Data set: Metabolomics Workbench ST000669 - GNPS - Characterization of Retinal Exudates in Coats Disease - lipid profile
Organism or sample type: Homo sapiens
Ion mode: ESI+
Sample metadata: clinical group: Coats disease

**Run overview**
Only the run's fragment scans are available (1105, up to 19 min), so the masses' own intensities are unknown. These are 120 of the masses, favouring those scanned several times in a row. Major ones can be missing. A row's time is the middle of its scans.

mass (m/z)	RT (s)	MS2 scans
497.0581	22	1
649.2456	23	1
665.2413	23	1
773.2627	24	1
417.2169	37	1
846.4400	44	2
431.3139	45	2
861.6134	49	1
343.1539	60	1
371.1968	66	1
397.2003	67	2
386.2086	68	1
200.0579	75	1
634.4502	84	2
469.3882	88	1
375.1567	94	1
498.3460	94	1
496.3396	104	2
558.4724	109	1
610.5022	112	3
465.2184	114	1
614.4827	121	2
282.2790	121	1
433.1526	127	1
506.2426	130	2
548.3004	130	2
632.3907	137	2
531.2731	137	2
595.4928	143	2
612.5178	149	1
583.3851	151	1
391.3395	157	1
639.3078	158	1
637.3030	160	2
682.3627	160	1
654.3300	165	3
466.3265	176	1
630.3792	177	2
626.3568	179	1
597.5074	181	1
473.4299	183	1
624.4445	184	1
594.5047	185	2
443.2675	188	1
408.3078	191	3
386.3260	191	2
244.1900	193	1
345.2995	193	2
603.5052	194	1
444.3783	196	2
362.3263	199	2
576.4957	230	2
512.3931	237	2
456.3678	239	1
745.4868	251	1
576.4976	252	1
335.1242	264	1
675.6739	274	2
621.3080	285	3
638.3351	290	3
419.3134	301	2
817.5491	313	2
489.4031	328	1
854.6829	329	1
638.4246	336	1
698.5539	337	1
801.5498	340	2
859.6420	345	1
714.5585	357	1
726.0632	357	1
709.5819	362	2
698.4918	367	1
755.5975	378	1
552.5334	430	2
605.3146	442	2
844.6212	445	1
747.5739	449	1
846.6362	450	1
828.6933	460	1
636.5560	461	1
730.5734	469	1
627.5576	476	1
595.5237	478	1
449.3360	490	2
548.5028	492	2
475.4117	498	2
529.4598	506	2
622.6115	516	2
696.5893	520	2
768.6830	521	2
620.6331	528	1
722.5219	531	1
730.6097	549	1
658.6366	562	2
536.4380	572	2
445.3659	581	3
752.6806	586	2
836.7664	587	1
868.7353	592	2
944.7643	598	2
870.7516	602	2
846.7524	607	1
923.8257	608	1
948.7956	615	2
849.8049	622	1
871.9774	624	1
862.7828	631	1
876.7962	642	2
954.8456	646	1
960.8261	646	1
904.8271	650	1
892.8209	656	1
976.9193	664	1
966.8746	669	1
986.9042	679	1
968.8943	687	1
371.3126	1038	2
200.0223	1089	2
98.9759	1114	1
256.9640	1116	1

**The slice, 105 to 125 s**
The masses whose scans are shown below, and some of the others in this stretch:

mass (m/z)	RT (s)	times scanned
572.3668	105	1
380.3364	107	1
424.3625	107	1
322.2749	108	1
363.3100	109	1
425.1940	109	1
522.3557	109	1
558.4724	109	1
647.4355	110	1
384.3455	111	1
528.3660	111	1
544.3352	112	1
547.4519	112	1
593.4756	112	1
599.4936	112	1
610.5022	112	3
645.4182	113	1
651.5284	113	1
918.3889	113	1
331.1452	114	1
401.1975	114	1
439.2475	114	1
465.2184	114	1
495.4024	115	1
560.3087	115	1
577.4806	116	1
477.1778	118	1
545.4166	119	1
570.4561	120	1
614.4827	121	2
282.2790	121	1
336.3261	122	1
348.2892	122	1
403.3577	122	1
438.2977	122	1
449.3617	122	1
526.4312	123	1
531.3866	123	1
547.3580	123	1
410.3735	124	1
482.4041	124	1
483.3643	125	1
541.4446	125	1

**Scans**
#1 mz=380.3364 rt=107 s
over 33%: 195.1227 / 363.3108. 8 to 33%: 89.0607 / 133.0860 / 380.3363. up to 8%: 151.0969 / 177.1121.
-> Likely 3,6,9,12-Tetraoxatetracosan-1-ol, CCCCCCCCCCCCOCCOCCOCCOCCO or a close isomer (C20H42O5, [M+NH4]+). Estimated probability 0.79. Likely class: Organooxygen compounds.
Peak assignments: m/z 380.3363 C20H46NO5+ precursor; m/z 363.3108 C20H43O5+ (loss of NH3); m/z 195.1227 C8H19O5+ (loss of C12H27N)

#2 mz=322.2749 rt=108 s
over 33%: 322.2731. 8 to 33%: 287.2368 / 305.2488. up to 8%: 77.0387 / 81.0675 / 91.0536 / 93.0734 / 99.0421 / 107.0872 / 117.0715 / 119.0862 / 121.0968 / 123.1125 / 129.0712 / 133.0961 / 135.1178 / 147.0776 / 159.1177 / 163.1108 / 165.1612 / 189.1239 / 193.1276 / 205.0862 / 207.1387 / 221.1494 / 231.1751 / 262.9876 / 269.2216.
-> Best ion formula, uncertain: C20H36NO2+. Estimated probability 0.87.
Peak assignments: m/z 322.2731 C20H36NO2+ precursor; m/z 305.2488 C20H33O2+ (loss of NH3); m/z 287.2368 C20H31O+ (loss of H2O + NH3); m/z 207.1387 C13H19O2+ (loss of C7H17N); m/z 163.1108 C11H15O+ (loss of C9H21NO); m/z 159.1177 C12H15+; m/z 135.1178 C10H15+ (loss of C10H21NO2); m/z 129.0712 C10H9+; m/z 119.0862 C9H11+; m/z 117.0715 C9H9+; m/z 91.0536 C7H7+; m/z 77.0387 C6H5+

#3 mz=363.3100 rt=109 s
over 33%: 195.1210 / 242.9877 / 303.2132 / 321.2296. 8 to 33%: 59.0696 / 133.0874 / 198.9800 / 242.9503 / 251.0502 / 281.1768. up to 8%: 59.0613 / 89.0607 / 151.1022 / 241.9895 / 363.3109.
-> Appears at about the same time as scan 1, and together they fit one molecule, C20H42O5, as [M+NH4]+ there and [M+H]+ here. So this ion is probably C20H43O5+.

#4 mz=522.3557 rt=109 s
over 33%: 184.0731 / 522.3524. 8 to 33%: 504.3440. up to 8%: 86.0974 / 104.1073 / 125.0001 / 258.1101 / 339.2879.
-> Lipid: LPC 18:1 (C26H52NO7P, [M+H]+). Double-bond position and branching are not determined.
Peak assignments: m/z 522.3524 C26H53NO7P+ precursor; m/z 504.3440 C26H51NO6P+ (loss of H2O); m/z 339.2879 C21H39O3+ (loss of C5H14NO4P); m/z 184.0731 C5H15NO4P+; m/z 125.0001 C2H6O4P+; m/z 104.1073 C5H14NO+

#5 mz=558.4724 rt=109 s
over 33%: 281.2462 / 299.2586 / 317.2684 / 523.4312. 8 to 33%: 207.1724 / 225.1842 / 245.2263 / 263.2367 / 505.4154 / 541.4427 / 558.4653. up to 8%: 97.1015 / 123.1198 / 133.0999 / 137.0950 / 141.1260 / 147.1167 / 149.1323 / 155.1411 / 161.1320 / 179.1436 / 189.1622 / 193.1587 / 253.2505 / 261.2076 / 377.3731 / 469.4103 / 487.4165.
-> Best ion formula, uncertain: C32H64NO6+. Estimated probability 0.89.
Peak assignments: m/z 541.4427 C32H61O6+ (loss of NH3); m/z 487.4165 C32H55O3+; m/z 317.2684 C18H37O4+; m/z 299.2586 C18H35O3+; m/z 281.2462 C18H33O2+; m/z 263.2367 C18H31O+; m/z 245.2263 C18H29+; m/z 225.1842 C14H25O2+; m/z 189.1622 C14H21+

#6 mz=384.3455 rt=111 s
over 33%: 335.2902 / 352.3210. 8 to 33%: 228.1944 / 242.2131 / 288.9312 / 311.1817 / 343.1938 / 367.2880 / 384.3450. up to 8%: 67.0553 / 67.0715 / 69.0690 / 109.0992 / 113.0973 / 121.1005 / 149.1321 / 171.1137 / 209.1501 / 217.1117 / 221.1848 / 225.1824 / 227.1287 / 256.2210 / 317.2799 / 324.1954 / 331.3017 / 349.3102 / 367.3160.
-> Likely formula C23H45NO3 ([M+H]+, ion C23H46NO3+). Estimated probability 0.86. Likely class: Fatty Acyls.
Peak assignments: m/z 384.3450 C23H46NO3+ precursor; m/z 352.3210 C22H42NO2+ (loss of CH4O); m/z 331.3017 C23H39O+ (loss of 2 H2O + NH3); m/z 242.2131 C14H28NO2+ (loss of C9H18O); m/z 228.1944 C13H26NO2+ (loss of C10H20O); m/z 149.1321 C11H17+; m/z 121.1005 C9H13+; m/z 69.0690 C5H9+
Candidates for C23H45NO3 [M+H]+, with the chance of each: Serinolamide A, CCCCCCCCCCCCCC=CCCC(=O)N(C)C(CO)COC 41%; methyl 4-(octadecylamino)-4-oxobutanoate, CCCCCCCCCCCCCCCCCCNC(=O)CCC(=O)OC 4%; not listed 55%

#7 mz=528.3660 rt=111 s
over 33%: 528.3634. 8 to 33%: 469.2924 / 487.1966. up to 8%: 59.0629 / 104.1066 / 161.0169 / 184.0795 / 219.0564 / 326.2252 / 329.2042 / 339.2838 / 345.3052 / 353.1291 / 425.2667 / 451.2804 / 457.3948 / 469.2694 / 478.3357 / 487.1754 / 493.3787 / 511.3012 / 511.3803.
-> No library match. Formula: undetermined. Precursor loses C3H9N to 469.2924. Low-mass fragments fit 104.1066 C5H14NO+.

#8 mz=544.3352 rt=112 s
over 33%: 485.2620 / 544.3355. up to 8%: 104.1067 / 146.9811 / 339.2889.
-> Comes out with scan 4, and the two masses fit one molecule, C26H52NO7P, as [M+H]+ there and [M+Na]+ here. Tentatively the lipid LPC 18:1 (C26H52NO7P, [M+Na]+). Another ion of the same compound would help confirm this. Estimated probability 0.51.
Peak assignments: m/z 544.3355 C26H52NNaO7P+ precursor; m/z 485.2620 C23H43NaO7P+ (loss of C3H9N); m/z 146.9811 C2H5NaO4P+; m/z 104.1067 C5H14NO+

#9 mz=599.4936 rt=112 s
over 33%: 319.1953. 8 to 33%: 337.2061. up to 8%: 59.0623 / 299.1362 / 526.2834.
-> Best ion formula, uncertain: C34H67N2O6+. Another ion of the same compound would help confirm this.

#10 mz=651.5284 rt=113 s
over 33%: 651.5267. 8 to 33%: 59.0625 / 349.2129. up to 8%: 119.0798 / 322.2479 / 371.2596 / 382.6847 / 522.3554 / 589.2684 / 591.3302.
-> Ion formula C38H71N2O6+; adduct and structure open. Another ion of the same compound would help confirm this.

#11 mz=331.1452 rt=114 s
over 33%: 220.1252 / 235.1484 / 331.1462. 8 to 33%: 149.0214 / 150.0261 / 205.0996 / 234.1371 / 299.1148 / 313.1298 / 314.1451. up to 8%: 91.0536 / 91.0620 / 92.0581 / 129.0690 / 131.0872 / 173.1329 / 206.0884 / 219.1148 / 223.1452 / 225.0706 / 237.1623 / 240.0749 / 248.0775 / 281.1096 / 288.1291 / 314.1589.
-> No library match. Formula candidates: C18H23N2O2S+ 0.18.

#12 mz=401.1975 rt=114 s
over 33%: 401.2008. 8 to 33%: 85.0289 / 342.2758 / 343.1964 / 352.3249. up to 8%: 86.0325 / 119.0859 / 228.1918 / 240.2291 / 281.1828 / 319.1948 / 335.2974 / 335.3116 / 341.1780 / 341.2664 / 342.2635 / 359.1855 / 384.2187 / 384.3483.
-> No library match. Formula: undetermined. Precursor loses C2H4O2 to 341.1780. Low-mass fragments fit 119.0859 C9H11+, 85.0289 C4H5O2+.

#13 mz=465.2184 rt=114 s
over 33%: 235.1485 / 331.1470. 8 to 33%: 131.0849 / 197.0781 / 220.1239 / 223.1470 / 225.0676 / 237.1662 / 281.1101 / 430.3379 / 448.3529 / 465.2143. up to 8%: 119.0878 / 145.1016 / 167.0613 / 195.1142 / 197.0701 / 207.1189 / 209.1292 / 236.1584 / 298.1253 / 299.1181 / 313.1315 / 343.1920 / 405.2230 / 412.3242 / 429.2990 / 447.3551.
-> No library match. Formula candidates: C27H33N2O3S+ 0.09.

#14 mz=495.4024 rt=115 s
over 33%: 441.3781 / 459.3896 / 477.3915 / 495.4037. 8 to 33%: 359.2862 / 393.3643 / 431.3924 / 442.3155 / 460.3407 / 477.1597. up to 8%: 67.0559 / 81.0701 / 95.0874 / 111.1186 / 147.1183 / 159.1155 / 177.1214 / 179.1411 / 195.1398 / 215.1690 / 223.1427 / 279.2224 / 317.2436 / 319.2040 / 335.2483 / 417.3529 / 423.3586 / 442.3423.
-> Best ion formula, uncertain: C30H55O5+.

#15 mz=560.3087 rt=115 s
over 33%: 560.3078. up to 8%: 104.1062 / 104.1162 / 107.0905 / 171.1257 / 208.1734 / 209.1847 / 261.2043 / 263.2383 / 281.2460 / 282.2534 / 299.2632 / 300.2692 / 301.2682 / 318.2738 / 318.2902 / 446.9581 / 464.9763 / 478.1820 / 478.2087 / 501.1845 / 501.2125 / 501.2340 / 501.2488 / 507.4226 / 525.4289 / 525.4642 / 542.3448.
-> Best ion formula, uncertain: C26H52KNO7P+. Another ion of the same compound would help confirm this.

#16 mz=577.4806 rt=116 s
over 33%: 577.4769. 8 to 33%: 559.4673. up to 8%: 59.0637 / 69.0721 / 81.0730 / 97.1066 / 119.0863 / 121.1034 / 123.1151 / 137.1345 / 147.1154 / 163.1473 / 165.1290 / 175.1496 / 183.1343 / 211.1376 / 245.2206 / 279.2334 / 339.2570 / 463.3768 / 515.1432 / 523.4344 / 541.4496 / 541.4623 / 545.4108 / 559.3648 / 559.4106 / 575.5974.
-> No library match. Formula candidates: C34H66NaO5+ 0.16. Precursor loses 2 H2O to 541.4623. Low-mass fragments fit 165.1290 C11H17O+, 119.0863 C9H11+.

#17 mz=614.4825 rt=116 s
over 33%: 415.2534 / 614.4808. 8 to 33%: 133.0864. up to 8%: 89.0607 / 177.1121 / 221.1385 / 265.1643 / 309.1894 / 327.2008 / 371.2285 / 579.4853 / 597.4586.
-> Likely formula C31H64O10 ([M+NH4]+, ion C31H68NO10+). Estimated probability 0.85.
Peak assignments: m/z 614.4808 C31H68NO10+ precursor; m/z 597.4586 C31H65O10+ (loss of NH3); m/z 415.2534 C18H39O10+ (loss of C13H29N); m/z 371.2285 C16H35O9+; m/z 327.2008 C14H31O8+; m/z 221.1385 C10H21O5+; m/z 177.1121 C8H17O4+; m/z 133.0864 C6H13O3+; m/z 89.0607 C4H9O2+
Candidates for C31H64O10 [M+NH4]+, with the chance of each: CCCCCCCCCCCCCOCCOCCOCCOCCOCCOCCOCCOCCOCCO 5%; CCCCCCCC(CCCCC)OCCOCCOCCOCCOCCOCCOCCOCCOCCO 5%; CCCCCCCCCCCC(C)OCCOCCOCCOCCOCCOCCOCCOCCOCCO (in silico) 3%; not listed 87%

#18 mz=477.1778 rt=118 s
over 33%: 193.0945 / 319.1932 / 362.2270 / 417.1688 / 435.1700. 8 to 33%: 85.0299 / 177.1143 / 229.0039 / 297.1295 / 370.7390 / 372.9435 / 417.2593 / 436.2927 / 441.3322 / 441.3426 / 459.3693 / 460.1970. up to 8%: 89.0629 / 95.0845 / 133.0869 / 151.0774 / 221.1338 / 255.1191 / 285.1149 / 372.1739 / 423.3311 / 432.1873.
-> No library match. Formula candidates: C18H35N2NaO7PS+ 0.10. Precursor loses C2H2O to 435.1700. Low-mass fragments fit 85.0299 C4H5O2+.

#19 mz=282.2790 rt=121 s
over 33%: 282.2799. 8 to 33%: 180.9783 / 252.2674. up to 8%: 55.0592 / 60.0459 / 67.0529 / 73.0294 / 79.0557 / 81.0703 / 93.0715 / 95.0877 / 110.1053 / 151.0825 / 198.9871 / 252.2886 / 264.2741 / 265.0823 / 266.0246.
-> Ion formula C18H36NO+; adduct and structure open.

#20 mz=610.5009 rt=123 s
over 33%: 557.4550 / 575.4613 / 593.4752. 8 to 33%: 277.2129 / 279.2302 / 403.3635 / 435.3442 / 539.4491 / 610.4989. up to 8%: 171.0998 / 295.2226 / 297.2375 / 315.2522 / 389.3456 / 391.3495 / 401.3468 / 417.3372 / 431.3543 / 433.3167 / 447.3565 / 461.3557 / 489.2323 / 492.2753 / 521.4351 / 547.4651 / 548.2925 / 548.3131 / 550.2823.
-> Likely formula C36H64O6 ([M+NH4]+, ion C36H68NO6+). Estimated probability 0.97.
Peak assignments: m/z 610.4989 C36H68NO6+ precursor; m/z 593.4752 C36H65O6+ (loss of NH3); m/z 557.4550 C36H61O4+ (loss of 2 H2O + NH3); m/z 539.4491 C36H59O3+; m/z 521.4351 C36H57O2+; m/z 435.3442 C27H47O4+ (loss of C9H21NO2); m/z 315.2522 C18H35O4+; m/z 279.2302 C18H31O2+

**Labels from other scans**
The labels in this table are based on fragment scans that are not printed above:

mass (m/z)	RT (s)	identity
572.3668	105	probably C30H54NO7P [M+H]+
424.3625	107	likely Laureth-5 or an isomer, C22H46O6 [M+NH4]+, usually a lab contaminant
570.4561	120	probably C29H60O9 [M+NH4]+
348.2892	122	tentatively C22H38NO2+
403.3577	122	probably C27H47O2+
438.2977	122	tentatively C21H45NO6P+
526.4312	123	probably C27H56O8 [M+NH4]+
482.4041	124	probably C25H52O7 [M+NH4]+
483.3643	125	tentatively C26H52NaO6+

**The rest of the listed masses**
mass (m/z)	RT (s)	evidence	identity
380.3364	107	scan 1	likely 3,6,9,12-Tetraoxatetracosan-1-ol or an isomer, C20H42O5 [M+NH4]+, usually a lab contaminant
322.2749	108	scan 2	tentatively C20H36NO2+
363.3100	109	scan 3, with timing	probably [M+H]+ of the molecule that gives 380.3364 (likely 3,6,9,12-Tetraoxatetracosan-1-ol or an isomer), usually a lab contaminant
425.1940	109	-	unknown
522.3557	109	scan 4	LPC 18:1, C26H52NO7P [M+H]+
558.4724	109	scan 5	tentatively C32H64NO6+
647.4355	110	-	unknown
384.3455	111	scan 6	probably C23H45NO3 [M+H]+
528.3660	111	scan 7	unknown
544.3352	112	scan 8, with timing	probably [M+Na]+ of the molecule that gives 522.3557 (LPC 18:1)
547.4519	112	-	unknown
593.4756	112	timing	probably [M+H]+ of the molecule that gives 610.5022 (C36H64O6)
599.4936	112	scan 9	tentatively C34H67N2O6+
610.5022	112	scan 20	probably C36H64O6 [M+NH4]+
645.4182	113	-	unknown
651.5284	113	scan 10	probably C38H71N2O6+
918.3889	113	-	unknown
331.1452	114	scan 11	unknown
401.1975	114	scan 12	unknown
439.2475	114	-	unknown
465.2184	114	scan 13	unknown
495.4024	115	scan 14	tentatively C30H55O5+
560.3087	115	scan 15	tentatively C26H52KNO7P+
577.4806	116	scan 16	unknown
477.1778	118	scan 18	unknown
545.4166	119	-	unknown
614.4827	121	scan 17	probably C31H64O10 [M+NH4]+
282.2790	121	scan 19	probably C18H36NO+
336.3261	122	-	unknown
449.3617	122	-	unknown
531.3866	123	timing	probably [M+Na]+ of the molecule that gives 526.4312 (C27H56O8)
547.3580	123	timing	probably [M+K]+ of the molecule that gives 526.4312 (C27H56O8)
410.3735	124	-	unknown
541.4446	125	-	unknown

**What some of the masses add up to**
- At 107 s, 2 masses probably come from one molecule, likely 3,6,9,12-Tetraoxatetracosan-1-ol or an isomer (C20H42O5), usually a lab contaminant: 380.3364 [M+NH4]+ and 363.3100 [M+H]+.
- At 109 s, 2 masses probably come from one molecule, LPC 18:1 (C26H52NO7P): 522.3557 [M+H]+ and 544.3352 [M+Na]+.
- At 112 s, 2 masses probably come from one molecule, C36H64O6: 610.5022 [M+NH4]+ and 593.4756 [M+H]+.
- At 123 s, 3 masses probably come from one molecule, C27H56O8: 526.4312 [M+NH4]+, 531.3866 [M+Na]+ and 547.3580 [M+K]+.